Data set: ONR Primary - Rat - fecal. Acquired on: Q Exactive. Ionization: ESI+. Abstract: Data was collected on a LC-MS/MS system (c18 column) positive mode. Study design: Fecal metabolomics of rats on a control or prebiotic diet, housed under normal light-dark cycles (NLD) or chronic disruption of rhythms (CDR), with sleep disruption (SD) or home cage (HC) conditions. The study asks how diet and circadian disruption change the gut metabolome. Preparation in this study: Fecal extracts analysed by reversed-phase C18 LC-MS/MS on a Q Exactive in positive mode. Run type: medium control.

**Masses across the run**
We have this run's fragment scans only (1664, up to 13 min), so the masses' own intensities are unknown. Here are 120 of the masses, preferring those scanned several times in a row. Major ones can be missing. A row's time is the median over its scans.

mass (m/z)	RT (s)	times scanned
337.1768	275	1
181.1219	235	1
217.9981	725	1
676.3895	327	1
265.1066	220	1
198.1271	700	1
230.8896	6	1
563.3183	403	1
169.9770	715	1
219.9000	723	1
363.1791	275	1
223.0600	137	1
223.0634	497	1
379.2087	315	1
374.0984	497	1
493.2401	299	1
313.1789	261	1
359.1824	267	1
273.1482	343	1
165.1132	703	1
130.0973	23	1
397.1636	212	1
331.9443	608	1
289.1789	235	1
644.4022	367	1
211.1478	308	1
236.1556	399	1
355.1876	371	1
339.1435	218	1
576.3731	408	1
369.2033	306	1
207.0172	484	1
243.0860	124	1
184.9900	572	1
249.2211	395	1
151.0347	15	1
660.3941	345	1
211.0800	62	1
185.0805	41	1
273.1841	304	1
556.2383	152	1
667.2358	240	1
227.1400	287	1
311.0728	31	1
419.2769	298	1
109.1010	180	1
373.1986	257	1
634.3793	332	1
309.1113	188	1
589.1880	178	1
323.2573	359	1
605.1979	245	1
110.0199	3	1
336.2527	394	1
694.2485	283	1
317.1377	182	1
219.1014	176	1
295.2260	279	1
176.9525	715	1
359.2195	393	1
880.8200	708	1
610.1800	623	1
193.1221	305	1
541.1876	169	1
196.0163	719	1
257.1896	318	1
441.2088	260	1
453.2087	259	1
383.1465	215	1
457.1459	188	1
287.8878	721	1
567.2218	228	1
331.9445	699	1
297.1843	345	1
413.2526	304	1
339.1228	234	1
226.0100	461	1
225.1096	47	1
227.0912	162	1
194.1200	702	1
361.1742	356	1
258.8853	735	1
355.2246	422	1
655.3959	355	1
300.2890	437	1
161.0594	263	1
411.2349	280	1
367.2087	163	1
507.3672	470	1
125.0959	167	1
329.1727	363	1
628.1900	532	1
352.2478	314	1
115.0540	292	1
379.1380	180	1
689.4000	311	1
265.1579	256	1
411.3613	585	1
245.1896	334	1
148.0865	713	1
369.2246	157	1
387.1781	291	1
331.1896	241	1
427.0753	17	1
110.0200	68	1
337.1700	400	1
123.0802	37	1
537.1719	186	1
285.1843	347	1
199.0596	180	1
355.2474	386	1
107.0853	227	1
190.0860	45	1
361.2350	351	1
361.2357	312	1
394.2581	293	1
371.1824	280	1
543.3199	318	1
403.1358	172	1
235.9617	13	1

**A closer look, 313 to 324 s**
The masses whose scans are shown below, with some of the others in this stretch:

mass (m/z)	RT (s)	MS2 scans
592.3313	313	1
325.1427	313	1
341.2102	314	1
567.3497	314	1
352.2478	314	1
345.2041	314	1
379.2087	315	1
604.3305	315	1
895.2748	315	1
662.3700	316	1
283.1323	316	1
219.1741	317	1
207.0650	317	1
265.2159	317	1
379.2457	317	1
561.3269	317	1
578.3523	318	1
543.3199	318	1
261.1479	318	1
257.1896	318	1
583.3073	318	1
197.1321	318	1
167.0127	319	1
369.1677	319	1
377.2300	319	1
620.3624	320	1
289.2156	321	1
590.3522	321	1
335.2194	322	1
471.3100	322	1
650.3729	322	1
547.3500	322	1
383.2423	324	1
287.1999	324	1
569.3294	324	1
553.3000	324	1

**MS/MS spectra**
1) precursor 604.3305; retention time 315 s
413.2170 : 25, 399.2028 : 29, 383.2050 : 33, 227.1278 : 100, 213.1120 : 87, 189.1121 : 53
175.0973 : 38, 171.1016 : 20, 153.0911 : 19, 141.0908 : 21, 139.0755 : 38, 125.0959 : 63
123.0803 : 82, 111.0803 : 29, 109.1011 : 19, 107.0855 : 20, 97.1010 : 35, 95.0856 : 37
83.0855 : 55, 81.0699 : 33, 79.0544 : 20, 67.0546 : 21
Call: Fragments with one fitting formula: 171.1016 C9H15O3+, 153.0911 C9H13O2+, 141.0908 C8H13O2+, 139.0755 C8H11O2+, 125.0959 C8H13O+, 123.0803 C8H11O+, 111.0803 C7H11O+, 109.1011 C8H13+, 107.0855 C8H11+, 97.1010 C7H13+, 95.0856 C7H11+, 83.0855 C6H11+, 81.0699 C6H9+, 79.0544 C6H7+, 67.0546 C5H7+. Ranked ion formulas (unconfirmed): C29H50NO12+ 0.32. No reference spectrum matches.

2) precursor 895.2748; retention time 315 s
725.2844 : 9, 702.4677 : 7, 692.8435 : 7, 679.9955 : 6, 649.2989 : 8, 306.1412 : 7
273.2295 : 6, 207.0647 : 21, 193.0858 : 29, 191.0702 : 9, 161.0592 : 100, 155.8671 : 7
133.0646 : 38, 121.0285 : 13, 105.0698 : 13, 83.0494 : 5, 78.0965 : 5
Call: Likely formula C46H48O17 ([M+Na]+, ion C46H48NaO17+).
Fragment ions: 207.0647 = C11H11O4+; 193.0858 = C11H13O3+; 191.0702 = C11H11O3+; 161.0592 = C10H9O2+; 133.0646 = C9H9O+; 121.0285 = C7H5O2+; 105.0698 = C8H9+; 83.0494 = C5H7O+

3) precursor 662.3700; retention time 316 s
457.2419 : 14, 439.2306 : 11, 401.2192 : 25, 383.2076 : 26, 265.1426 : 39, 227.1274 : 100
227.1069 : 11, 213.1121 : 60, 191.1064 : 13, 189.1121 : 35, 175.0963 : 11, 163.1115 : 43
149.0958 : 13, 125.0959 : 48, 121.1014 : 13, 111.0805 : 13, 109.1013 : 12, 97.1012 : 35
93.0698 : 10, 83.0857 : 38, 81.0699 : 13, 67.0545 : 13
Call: Ion formula probably C32H56NO13+.
Fragment ions: 457.2419 = C23H37O9+; 383.2076 = C20H31O7+; 265.1426 = C15H21O4+; 227.1274 = C12H19O4+; 227.1069 = C15H15O2+; 213.1121 = C11H17O4+; 191.1064 = C12H15O2+; 189.1121 = C9H17O4+; 175.0963 = C8H15O4+; 163.1115 = C11H15O+; 149.0958 = C10H13O+; 125.0959 = C8H13O+; 121.1014 = C9H13+; 111.0805 = C7H11O+; 109.1013 = C8H13+; 97.1012 = C7H13+; 93.0698 = C7H9+; 83.0857 = C6H11+; 81.0699 = C6H9+; 67.0545 = C5H7+

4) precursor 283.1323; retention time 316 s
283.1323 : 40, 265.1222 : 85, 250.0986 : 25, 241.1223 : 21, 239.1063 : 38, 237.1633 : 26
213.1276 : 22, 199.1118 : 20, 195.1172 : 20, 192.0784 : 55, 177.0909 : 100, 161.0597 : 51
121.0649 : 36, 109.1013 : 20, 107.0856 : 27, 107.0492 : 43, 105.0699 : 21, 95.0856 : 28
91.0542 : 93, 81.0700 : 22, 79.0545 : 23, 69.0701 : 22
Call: Composition C18H19O3+; not identified further.
Fragment ions: 283.1323 = precursor; 265.1222 = C18H17O2+ (H2O lost); 250.0986 = C17H14O2+•; 241.1223 = C16H17O2+ (C2H2O lost); 239.1063 = C16H15O2+ (C2H4O lost); 213.1276 = C15H17O+ (C3H2O2 lost); 199.1118 = C14H15O+ (C4H4O2 lost); 195.1172 = C15H15+ (C3H4O3 lost); 192.0784 = C11H12O3+•; 177.0909 = C11H13O2+; 161.0597 = C10H9O2+; 121.0649 = C8H9O+; 109.1013 = C8H13+; 107.0856 = C8H11+; 107.0492 = C7H7O+; 105.0699 = C8H9+; 95.0856 = C7H11+; 91.0542 = C7H7+; 81.0700 = C6H9+; 79.0545 = C6H7+; 69.0701 = C5H9+

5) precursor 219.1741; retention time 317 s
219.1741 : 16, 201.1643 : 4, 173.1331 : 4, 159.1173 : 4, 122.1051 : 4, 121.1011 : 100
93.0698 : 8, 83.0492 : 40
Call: Composition C15H23O+; not identified further. Class: Prenol lipids.
Fragment ions: 219.1741 = precursor; 201.1643 = C15H21+ (H2O lost); 173.1331 = C13H17+ (C2H6O lost); 159.1173 = C12H15+ (C3H8O lost); 121.1011 = C9H13+ (C6H10O lost); 93.0698 = C7H9+; 83.0492 = C5H7O+
Chance of each structure for C15H22O [M+H]+: 0.43 Curlone, C=C1C=CC(C(C)CC(=O)C=C(C)C)CC1; 0.57 not listed

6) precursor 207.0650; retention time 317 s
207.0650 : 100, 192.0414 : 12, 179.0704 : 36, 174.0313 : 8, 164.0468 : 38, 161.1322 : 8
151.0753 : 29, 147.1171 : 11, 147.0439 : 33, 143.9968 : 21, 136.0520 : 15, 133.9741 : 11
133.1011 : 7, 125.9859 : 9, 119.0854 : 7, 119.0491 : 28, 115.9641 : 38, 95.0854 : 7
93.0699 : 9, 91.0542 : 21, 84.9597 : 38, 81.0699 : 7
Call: Composition C11H11O4+; not identified further.
Fragment ions: 207.0650 = precursor; 192.0414 = C10H8O4+•; 179.0704 = C10H11O3+ (CO lost); 174.0313 = C10H6O3+•; 164.0468 = C9H8O3+•; 151.0753 = C9H11O2+ (C2O2 lost); 147.0439 = C9H7O2+ (C2H4O2 lost); 136.0520 = C8H8O2+•; 119.0854 = C9H11+ (C2O4 lost); 119.0491 = C8H7O+ (C3H4O3 lost); 93.0699 = C7H9+; 91.0542 = C7H7+

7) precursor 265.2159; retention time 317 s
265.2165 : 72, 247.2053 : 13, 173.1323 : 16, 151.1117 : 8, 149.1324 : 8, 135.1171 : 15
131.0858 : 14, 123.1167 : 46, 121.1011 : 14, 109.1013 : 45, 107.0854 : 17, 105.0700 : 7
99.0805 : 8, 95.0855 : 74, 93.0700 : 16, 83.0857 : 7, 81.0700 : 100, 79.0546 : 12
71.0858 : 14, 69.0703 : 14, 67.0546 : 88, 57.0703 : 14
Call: Composition C17H29O2+; not identified further.
Fragment ions: 265.2165 = precursor; 247.2053 = C17H27O+ (H2O lost); 151.1117 = C10H15O+; 149.1324 = C11H17+; 135.1171 = C10H15+; 131.0858 = C10H11+; 123.1167 = C9H15+; 121.1011 = C9H13+; 109.1013 = C8H13+; 107.0854 = C8H11+; 105.0700 = C8H9+; 99.0805 = C6H11O+; 95.0855 = C7H11+; 93.0700 = C7H9+; 83.0857 = C6H11+; 81.0700 = C6H9+; 79.0546 = C6H7+; 71.0858 = C5H11+; 69.0703 = C5H9+; 67.0546 = C5H7+; 57.0703 = C4H9+

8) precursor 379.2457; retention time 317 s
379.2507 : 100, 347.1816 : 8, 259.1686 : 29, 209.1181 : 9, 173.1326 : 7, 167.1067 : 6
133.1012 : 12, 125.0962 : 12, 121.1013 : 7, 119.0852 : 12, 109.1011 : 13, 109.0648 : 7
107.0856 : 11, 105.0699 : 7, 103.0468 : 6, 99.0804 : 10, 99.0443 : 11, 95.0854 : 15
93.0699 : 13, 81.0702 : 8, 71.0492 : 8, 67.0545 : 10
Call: Fragments with one fitting formula: 173.1326 C13H17+, 167.1067 C10H15O2+, 133.1012 C10H13+, 125.0962 C8H13O+, 121.1013 C9H13+, 119.0852 C9H11+, 109.1011 C8H13+, 109.0648 C7H9O+, 107.0856 C8H11+, 105.0699 C8H9+, 99.0804 C6H11O+, 99.0443 C5H7O2+, 95.0854 C7H11+, 93.0699 C7H9+, 81.0702 C6H9+, 71.0492 C4H7O+, 67.0545 C5H7+. Formula: undetermined. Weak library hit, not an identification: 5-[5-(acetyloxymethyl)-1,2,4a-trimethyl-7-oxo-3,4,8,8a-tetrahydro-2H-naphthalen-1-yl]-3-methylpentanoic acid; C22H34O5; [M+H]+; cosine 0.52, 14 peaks. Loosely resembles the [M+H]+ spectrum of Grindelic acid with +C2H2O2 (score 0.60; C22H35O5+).

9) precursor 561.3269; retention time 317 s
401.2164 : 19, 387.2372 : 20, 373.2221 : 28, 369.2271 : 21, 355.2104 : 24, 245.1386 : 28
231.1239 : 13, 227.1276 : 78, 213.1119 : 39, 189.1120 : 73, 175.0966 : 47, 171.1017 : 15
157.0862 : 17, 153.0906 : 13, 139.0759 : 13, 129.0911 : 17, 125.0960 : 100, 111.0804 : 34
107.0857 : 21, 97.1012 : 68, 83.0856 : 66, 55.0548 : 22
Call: Ion formula probably C28H49O11+.
Fragment ions: 401.2164 = C20H33O8+; 387.2372 = C20H35O7+; 373.2221 = C19H33O7+; 369.2271 = C20H33O6+; 355.2104 = C19H31O6+; 245.1386 = C12H21O5+; 227.1276 = C12H19O4+; 213.1119 = C11H17O4+; 189.1120 = C9H17O4+; 175.0966 = C8H15O4+; 171.1017 = C9H15O3+; 157.0862 = C8H13O3+; 153.0906 = C9H13O2+; 139.0759 = C8H11O2+; 129.0911 = C7H13O2+; 125.0960 = C8H13O+; 111.0804 = C7H11O+; 107.0857 = C8H11+; 97.1012 = C7H13+; 83.0856 = C6H11+; 55.0548 = C4H7+

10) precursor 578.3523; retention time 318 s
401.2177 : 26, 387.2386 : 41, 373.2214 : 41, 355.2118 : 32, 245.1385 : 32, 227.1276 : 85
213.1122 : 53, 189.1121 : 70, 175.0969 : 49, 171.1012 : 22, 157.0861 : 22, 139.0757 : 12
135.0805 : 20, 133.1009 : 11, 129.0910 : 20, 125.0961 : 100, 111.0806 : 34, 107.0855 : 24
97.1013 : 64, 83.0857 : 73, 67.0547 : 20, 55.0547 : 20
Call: Ion formula probably C28H52NO11+.
Fragment ions: 401.2177 = C20H33O8+; 387.2386 = C20H35O7+; 373.2214 = C19H33O7+; 355.2118 = C19H31O6+; 245.1385 = C12H21O5+; 227.1276 = C12H19O4+; 213.1122 = C11H17O4+; 189.1121 = C9H17O4+; 175.0969 = C8H15O4+; 171.1012 = C9H15O3+; 157.0861 = C8H13O3+; 139.0757 = C8H11O2+; 135.0805 = C9H11O+; 133.1009 = C10H13+; 129.0910 = C7H13O2+; 125.0961 = C8H13O+; 111.0806 = C7H11O+; 107.0855 = C8H11+; 97.1013 = C7H13+; 83.0857 = C6H11+; 67.0547 = C5H7+; 55.0547 = C4H7+

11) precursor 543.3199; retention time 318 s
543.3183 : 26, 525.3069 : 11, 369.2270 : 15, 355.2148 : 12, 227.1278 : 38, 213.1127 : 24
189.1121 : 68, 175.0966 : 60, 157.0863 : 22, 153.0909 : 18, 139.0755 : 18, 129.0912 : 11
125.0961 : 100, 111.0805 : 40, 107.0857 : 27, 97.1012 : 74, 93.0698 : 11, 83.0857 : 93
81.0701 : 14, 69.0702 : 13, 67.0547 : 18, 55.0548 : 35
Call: Fragments with one fitting formula: 157.0863 C8H13O3+, 139.0755 C8H11O2+, 129.0912 C7H13O2+, 125.0961 C8H13O+, 111.0805 C7H11O+, 107.0857 C8H11+, 97.1012 C7H13+, 93.0698 C7H9+, 83.0857 C6H11+, 81.0701 C6H9+, 69.0702 C5H9+, 67.0547 C5H7+, 55.0548 C4H7+. Ranked ion formulas (unconfirmed): C34H43N2O4+ 0.41; C27H48N2O7P+ 0.10. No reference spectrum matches.

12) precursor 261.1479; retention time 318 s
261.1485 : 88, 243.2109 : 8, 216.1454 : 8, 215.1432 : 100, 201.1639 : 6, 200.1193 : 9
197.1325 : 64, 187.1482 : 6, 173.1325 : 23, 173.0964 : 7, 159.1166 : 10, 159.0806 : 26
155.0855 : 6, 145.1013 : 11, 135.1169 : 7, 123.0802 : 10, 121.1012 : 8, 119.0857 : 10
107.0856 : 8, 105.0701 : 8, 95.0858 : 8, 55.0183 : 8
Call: Likely formula C16H20O3 ([M+H]+, ion C16H21O3+).
Fragment ions: 261.1485 = precursor; 215.1432 = C15H19O+ (CH2O2 lost); 197.1325 = C15H17+ (CH2O2 + H2O lost); 187.1482 = C14H19+ (C2H2O3 lost); 173.1325 = C13H17+ (C3H4O3 lost); 173.0964 = C12H13O+ (C4H8O2 lost); 159.1166 = C12H15+; 159.0806 = C11H11O+; 155.0855 = C12H11+; 145.1013 = C11H13+; 135.1169 = C10H15+; 123.0802 = C8H11O+; 121.1012 = C9H13+; 119.0857 = C9H11+; 107.0856 = C8H11+; 105.0701 = C8H9+; 95.0858 = C7H11+; 55.0183 = C3H3O+

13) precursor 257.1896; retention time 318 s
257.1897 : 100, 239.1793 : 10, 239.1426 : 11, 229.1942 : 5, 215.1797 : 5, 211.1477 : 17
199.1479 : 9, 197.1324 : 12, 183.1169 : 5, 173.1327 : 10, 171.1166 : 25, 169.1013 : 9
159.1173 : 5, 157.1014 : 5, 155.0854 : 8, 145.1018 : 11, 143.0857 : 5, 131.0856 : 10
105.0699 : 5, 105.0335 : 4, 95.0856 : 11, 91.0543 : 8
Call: Composition C18H25O+; not identified further.
Fragment ions: 257.1897 = precursor; 239.1793 = C18H23+ (H2O lost); 229.1942 = C17H25+ (CO lost); 215.1797 = C16H23+ (C2H2O lost); 211.1477 = C16H19+ (C2H6O lost); 199.1479 = C15H19+ (C3H6O lost); 197.1324 = C15H17+ (C3H8O lost); 183.1169 = C14H15+ (C4H10O lost); 173.1327 = C13H17+ (C5H8O lost); 171.1166 = C13H15+ (C5H10O lost); 169.1013 = C13H13+ (C5H12O lost); 159.1173 = C12H15+ (C6H10O lost); 157.1014 = C12H13+; 155.0854 = C12H11+; 145.1018 = C11H13+; 143.0857 = C11H11+; 131.0856 = C10H11+; 105.0699 = C8H9+; 105.0335 = C7H5O+; 95.0856 = C7H11+; 91.0543 = C7H7+

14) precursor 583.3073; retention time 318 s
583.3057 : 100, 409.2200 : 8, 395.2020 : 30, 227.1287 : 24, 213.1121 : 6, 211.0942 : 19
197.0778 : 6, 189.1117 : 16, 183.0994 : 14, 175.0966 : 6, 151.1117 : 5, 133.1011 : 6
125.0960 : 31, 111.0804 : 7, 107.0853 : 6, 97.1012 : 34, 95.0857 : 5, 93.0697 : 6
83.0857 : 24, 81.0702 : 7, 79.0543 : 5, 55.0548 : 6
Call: Ion formula probably C28H48NaO11+.
Fragment ions: 583.3057 = precursor; 409.2200 = C20H34NaO7+; 213.1121 = C11H17O4+; 211.0942 = C9H16NaO4+; 197.0778 = C8H14NaO4+; 189.1117 = C9H17O4+; 183.0994 = C8H16NaO3+; 175.0966 = C8H15O4+; 151.1117 = C10H15O+; 133.1011 = C10H13+; 125.0960 = C8H13O+; 111.0804 = C7H11O+; 107.0853 = C8H11+; 97.1012 = C7H13+; 95.0857 = C7H11+; 93.0697 = C7H9+; 83.0857 = C6H11+; 81.0702 = C6H9+; 79.0543 = C6H7+; 55.0548 = C4H7+

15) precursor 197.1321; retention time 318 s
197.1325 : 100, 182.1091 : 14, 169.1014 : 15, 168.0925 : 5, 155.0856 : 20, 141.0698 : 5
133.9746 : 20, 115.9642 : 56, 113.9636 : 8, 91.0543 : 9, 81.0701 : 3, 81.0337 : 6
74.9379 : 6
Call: Ion formula probably C15H17+.

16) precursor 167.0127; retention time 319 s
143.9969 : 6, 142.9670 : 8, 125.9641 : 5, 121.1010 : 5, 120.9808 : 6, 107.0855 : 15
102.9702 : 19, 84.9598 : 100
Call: Likely inorganic or metal-containing ion.

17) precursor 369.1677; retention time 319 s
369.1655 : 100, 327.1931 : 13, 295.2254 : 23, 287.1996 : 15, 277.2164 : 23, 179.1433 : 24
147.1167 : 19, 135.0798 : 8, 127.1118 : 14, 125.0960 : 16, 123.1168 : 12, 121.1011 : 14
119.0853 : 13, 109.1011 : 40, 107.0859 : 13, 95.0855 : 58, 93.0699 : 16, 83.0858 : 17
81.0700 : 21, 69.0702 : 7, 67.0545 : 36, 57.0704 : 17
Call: Level 4: C20H26O5 | [M+Na]+.
Fragment ions: 369.1655 = precursor; 179.1433 = C12H19O+; 147.1167 = C11H15+; 135.0798 = C9H11O+; 127.1118 = C8H15O+; 125.0960 = C8H13O+; 123.1168 = C9H15+; 121.1011 = C9H13+; 119.0853 = C9H11+; 109.1011 = C8H13+; 107.0859 = C8H11+; 95.0855 = C7H11+; 93.0699 = C7H9+; 83.0858 = C6H11+; 81.0700 = C6H9+; 69.0702 = C5H9+; 67.0545 = C5H7+; 57.0704 = C4H9+

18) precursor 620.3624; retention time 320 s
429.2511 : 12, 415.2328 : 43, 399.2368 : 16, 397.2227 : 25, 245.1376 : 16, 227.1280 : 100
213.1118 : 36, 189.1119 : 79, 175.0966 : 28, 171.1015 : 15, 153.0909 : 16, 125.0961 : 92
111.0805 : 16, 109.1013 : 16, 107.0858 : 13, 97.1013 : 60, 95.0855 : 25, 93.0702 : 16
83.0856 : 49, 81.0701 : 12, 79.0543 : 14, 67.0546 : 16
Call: Ion formula probably C30H54NO12+.
Fragment ions: 415.2328 = C21H35O8+; 399.2368 = C21H35O7+; 397.2227 = C21H33O7+; 245.1376 = C12H21O5+; 227.1280 = C12H19O4+; 213.1118 = C11H17O4+; 189.1119 = C9H17O4+; 175.0966 = C8H15O4+; 171.1015 = C9H15O3+; 153.0909 = C9H13O2+; 125.0961 = C8H13O+; 111.0805 = C7H11O+; 109.1013 = C8H13+; 107.0858 = C8H11+; 97.1013 = C7H13+; 95.0855 = C7H11+; 93.0702 = C7H9+; 83.0856 = C6H11+; 81.0701 = C6H9+; 79.0543 = C6H7+; 67.0546 = C5H7+

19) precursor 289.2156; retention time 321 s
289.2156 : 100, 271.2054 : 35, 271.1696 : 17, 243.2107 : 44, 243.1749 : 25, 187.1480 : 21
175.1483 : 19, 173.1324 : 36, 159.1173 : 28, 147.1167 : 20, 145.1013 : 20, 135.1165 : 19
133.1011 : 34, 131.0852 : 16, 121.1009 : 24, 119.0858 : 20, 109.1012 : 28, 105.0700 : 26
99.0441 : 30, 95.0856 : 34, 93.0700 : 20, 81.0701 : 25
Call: Composition C19H29O2+; not identified further.
Fragment ions: 289.2156 = precursor; 271.2054 = C19H27O+ (H2O lost); 243.2107 = C18H27+ (CH2O2 lost); 243.1749 = C17H23O+ (C2H6O lost); 187.1480 = C14H19+; 175.1483 = C13H19+; 173.1324 = C13H17+; 159.1173 = C12H15+; 147.1167 = C11H15+; 145.1013 = C11H13+; 135.1165 = C10H15+; 133.1011 = C10H13+; 131.0852 = C10H11+; 121.1009 = C9H13+; 119.0858 = C9H11+; 109.1012 = C8H13+; 105.0700 = C8H9+; 99.0441 = C5H7O2+; 95.0856 = C7H11+; 93.0700 = C7H9+; 81.0701 = C6H9+

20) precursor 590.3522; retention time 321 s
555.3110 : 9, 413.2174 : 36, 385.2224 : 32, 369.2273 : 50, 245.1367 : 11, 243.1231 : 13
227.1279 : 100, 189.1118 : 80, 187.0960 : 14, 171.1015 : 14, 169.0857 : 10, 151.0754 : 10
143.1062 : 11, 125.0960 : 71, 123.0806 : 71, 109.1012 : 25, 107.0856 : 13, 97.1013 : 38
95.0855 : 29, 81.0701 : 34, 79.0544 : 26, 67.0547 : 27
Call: Ion formula probably C29H52NO11+.
Fragment ions: 413.2174 = C21H33O8+; 385.2224 = C20H33O7+; 369.2273 = C20H33O6+; 243.1231 = C12H19O5+; 227.1279 = C12H19O4+; 189.1118 = C9H17O4+; 187.0960 = C9H15O4+; 171.1015 = C9H15O3+; 169.0857 = C9H13O3+; 151.0754 = C9H11O2+; 143.1062 = C8H15O2+; 125.0960 = C8H13O+; 123.0806 = C8H11O+; 109.1012 = C8H13+; 107.0856 = C8H11+; 97.1013 = C7H13+; 95.0855 = C7H11+; 81.0701 = C6H9+; 79.0544 = C6H7+; 67.0547 = C5H7+

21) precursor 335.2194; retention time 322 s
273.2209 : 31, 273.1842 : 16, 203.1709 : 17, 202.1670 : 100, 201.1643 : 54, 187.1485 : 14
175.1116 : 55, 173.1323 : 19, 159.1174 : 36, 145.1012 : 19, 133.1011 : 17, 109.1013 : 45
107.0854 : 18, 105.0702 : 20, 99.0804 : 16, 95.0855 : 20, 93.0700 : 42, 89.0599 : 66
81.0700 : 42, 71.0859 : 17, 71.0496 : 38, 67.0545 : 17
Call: Ion formula probably C18H32NaO4+. This ion alone may not settle the call.
Fragment ions: 201.1643 = C15H21+; 175.1116 = C12H15O+; 173.1323 = C13H17+; 159.1174 = C12H15+; 145.1012 = C11H13+; 133.1011 = C10H13+; 109.1013 = C8H13+; 107.0854 = C8H11+; 105.0702 = C8H9+; 99.0804 = C6H11O+; 95.0855 = C7H11+; 93.0700 = C7H9+; 81.0700 = C6H9+; 71.0859 = C5H11+; 71.0496 = C4H7O+; 67.0545 = C5H7+

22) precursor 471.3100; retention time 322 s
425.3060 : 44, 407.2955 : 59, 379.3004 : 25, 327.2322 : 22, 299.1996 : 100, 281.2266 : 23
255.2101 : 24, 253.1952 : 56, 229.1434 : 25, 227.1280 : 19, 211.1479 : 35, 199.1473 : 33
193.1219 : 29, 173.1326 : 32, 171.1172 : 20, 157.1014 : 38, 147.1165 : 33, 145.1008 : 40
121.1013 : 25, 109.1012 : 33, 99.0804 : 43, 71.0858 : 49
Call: Composition C29H43O5+; not identified further.
Fragment ions: 425.3060 = C28H41O3+ (CH2O2 lost); 407.2955 = C28H39O2+ (CH2O2 + H2O lost); 379.3004 = C27H39O+ (C2H4O4 lost); 327.2322 = C22H31O2+; 299.1996 = C20H27O2+; 281.2266 = C21H29+; 255.2101 = C19H27+; 253.1952 = C19H25+; 229.1434 = C12H21O4+; 227.1280 = C12H19O4+; 211.1479 = C16H19+; 199.1473 = C15H19+; 193.1219 = C12H17O2+; 173.1326 = C13H17+; 171.1172 = C13H15+; 157.1014 = C12H13+; 147.1165 = C11H15+; 145.1008 = C11H13+; 121.1013 = C9H13+; 109.1012 = C8H13+; 99.0804 = C6H11O+; 71.0858 = C5H11+

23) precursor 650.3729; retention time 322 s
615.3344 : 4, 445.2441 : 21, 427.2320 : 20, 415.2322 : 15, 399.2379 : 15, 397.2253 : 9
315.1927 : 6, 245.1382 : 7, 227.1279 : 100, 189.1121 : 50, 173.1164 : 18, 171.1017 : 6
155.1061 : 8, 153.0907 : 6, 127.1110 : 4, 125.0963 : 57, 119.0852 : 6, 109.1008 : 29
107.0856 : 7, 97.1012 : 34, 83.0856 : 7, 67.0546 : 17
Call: Ion formula probably C31H56NO13+.
Fragment ions: 445.2441 = C22H37O9+; 427.2320 = C22H35O8+; 415.2322 = C21H35O8+; 399.2379 = C21H35O7+; 245.1382 = C12H21O5+; 227.1279 = C12H19O4+; 189.1121 = C9H17O4+; 173.1164 = C9H17O3+; 171.1017 = C9H15O3+; 155.1061 = C9H15O2+; 153.0907 = C9H13O2+; 127.1110 = C8H15O+; 125.0963 = C8H13O+; 119.0852 = C9H11+; 109.1008 = C8H13+; 107.0856 = C8H11+; 97.1012 = C7H13+; 83.0856 = C6H11+; 67.0546 = C5H7+

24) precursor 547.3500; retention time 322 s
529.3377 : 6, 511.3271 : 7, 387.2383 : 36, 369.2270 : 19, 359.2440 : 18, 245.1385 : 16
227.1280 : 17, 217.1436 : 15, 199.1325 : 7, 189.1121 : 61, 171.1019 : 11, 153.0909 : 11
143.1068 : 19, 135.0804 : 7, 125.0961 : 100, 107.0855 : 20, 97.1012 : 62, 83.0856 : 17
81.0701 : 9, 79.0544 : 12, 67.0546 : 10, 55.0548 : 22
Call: Fragments with one fitting formula: 171.1019 C9H15O3+, 143.1068 C8H15O2+, 135.0804 C9H11O+, 125.0961 C8H13O+, 107.0855 C8H11+, 97.1012 C7H13+, 83.0856 C6H11+, 81.0701 C6H9+, 79.0544 C6H7+, 67.0546 C5H7+, 55.0548 C4H7+. Formula: undetermined. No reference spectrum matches.

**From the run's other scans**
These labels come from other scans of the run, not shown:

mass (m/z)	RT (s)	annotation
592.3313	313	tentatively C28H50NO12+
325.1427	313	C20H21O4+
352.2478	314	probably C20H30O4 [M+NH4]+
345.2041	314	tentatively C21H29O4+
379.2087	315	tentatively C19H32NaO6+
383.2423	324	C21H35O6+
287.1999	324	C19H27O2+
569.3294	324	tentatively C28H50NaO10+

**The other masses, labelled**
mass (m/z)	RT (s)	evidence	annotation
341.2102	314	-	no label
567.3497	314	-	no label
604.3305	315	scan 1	no label
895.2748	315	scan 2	probably C46H48O17 [M+Na]+
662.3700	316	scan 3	tentatively C32H56NO13+
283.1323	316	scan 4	C18H19O3+
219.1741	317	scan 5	C15H23O+
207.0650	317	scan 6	C11H11O4+
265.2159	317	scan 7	C17H29O2+
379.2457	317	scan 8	no label
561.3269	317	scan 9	tentatively C28H49O11+
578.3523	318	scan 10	tentatively C28H52NO11+
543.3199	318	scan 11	no label
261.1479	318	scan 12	probably C16H20O3 [M+H]+
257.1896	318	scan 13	C18H25O+
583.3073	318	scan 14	tentatively C28H48NaO11+
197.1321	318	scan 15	tentatively C15H17+
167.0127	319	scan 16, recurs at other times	probably an inorganic or metal-containing ion (perhaps background, or a peak's tail)
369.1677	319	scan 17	probably C20H26O5 [M+Na]+
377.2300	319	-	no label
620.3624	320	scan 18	tentatively C30H54NO12+
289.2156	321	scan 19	C19H29O2+
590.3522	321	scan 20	tentatively C29H52NO11+
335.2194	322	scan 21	tentatively C18H32NaO4+
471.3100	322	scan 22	C29H43O5+
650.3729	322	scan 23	tentatively C31H56NO13+
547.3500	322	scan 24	no label
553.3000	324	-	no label